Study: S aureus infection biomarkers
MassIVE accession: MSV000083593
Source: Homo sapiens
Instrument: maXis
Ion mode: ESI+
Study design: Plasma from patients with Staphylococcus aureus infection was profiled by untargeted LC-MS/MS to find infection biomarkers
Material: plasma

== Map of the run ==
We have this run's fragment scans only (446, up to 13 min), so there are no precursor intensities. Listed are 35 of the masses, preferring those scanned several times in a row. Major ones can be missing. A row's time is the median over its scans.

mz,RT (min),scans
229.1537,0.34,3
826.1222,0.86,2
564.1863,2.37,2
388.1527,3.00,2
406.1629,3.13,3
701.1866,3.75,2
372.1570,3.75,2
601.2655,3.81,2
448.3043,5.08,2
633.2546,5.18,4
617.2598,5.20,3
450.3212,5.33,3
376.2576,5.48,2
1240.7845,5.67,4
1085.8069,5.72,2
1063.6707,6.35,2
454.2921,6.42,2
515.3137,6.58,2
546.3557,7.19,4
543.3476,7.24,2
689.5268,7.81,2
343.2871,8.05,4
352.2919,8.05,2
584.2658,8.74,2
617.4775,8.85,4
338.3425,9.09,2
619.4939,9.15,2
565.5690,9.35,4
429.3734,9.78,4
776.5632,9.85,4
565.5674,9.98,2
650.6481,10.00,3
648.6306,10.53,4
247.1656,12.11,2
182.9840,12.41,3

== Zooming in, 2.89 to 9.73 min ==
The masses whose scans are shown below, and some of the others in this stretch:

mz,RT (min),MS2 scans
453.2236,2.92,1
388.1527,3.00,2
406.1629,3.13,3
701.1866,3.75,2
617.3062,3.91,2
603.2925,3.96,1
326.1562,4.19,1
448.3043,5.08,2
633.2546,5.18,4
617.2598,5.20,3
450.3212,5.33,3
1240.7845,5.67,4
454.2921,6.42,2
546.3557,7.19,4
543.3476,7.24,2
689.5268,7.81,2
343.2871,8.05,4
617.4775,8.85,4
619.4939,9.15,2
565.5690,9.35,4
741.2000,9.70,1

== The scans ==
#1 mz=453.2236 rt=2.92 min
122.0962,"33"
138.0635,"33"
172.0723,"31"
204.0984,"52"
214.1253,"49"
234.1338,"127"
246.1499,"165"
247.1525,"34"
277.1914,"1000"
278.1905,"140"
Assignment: C22H33N2O8+; most likely C22H32N2O8 as [M+H]+. No structure assigned.
Candidates for C22H32N2O8 [M+H]+, with the chance of each: 14% CNCCCC(C#N)(c1ccc(OC2OC(C(=O)O)C(O)C(O)C2O)c(OC)c1)C(C)C (in silico) | 3% CNCCCC(C#N)(c1ccc(OC)c(OC2OC(C(=O)O)C(O)C(O)C2O)c1)C(C)C (in silico) | 83% other
Peak formulas, by exact mass: 234.1338 = C10H20NO5+ | 246.1499 = C15H20NO2+ | 277.1914 = C16H25N2O2+ | 278.1905 = C20H24N+

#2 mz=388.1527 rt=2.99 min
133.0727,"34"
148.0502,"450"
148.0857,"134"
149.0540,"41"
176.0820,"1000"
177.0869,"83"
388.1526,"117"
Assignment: Tentatively 4'-hydroxytrazodone, O=c1n(CCCN2CCN(c3ccc(O)c(Cl)c3)CC2)nc2ccccn12 or a related isomer (C19H22ClN5O2, [M+H]+).
Candidates for C19H22ClN5O2 [M+H]+, with the chance of each: 37% 4'-hydroxytrazodone, O=c1n(CCCN2CCN(c3ccc(O)c(Cl)c3)CC2)nc2ccccn12 | 4% O=c1n(CCC[N+]2([O-])CCN(c3cccc(Cl)c3)CC2)nc2ccccn12 | 59% other
Peak formulas, by exact mass: 148.0857 = C8H10N3+ | 388.1526 = C19H23ClN5O2+ precursor

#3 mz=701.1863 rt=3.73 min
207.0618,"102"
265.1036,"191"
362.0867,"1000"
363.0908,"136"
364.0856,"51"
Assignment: Likely topiramate, CC1(C)OC2COC3(COS(N)(=O)=O)OC(C)(C)OC3C2O1 or a close isomer (C12H21NO8S, [2M+Na]+). This ion alone may not settle the call.

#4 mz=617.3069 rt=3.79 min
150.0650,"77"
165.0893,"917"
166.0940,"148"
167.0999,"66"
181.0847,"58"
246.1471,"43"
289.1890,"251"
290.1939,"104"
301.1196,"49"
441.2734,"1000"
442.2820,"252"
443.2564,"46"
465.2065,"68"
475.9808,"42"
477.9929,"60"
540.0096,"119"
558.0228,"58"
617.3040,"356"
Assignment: C32H45N2O10+; most likely C32H44N2O10 as [M+H]+. No structure assigned.
Candidates for C32H44N2O10 [M+H]+, with the chance of each: 46% COc1ccc(CCN(CCCC(C#N)(c2ccc(OC)c(OC)c2)C(C)C)C2OC(C(=O)O)C(O)C(O)C2O)cc1OC | 5% COc1ccc(CCN(C)CCCC(C#N)(c2ccc(OC3OC(C(=O)O)C(O)C(O)C3O)c(OC)c2)C(C)C)cc1OC (in silico) | 49% other
Peak formulas, by exact mass: 165.0893 = C10H13O2+ | 181.0847 = C10H13O3+ | 246.1471 = C15H20NO2+ | 289.1890 = C17H25N2O2+ | 441.2734 = C26H37N2O4+ | 465.2065 = C24H33O9+ | 617.3040 = C32H45N2O10+ precursor

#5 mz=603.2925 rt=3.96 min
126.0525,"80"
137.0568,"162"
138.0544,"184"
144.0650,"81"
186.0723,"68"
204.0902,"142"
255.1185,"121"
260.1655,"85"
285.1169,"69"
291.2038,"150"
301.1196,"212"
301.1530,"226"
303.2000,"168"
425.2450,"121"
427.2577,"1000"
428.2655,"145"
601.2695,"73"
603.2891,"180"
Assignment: Losses from the precursor: C6H8O6 to 427.2577. Formula: undetermined. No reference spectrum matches.

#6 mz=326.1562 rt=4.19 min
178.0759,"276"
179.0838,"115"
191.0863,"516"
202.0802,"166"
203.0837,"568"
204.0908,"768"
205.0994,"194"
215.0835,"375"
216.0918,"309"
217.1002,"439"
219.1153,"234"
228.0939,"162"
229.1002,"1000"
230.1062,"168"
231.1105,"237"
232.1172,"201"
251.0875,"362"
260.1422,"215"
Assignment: Candidate ion formulas, none certain: C20H24NOS+, score 0.49. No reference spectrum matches.

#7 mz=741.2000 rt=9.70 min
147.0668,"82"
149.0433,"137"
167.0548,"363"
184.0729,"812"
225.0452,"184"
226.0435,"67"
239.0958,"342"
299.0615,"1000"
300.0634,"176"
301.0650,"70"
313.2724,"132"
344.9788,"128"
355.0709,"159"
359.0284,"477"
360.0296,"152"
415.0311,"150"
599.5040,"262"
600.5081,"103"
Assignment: Likely siloxane background ion.

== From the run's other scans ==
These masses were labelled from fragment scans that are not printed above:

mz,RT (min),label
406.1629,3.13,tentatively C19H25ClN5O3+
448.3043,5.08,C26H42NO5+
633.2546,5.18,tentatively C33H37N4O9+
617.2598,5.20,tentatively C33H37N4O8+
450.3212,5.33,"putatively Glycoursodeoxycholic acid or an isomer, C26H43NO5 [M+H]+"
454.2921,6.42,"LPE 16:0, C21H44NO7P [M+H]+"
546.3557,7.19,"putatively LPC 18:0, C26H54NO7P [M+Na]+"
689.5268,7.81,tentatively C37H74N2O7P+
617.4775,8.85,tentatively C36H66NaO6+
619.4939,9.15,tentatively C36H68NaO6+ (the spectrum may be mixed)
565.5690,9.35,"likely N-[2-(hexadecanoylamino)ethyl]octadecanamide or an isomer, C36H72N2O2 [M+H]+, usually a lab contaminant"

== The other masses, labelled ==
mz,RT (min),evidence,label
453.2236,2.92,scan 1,probably C22H32N2O8 [M+H]+
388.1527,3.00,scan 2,"tentatively 4'-hydroxytrazodone or an isomer, C19H22ClN5O2 [M+H]+"
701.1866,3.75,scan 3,"likely topiramate or an isomer, C12H21NO8S [2M+Na]+"
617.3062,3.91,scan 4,probably C32H44N2O10 [M+H]+
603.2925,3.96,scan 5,unknown
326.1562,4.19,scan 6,unknown
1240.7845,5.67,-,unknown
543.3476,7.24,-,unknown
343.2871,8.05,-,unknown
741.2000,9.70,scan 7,probably a siloxane background ion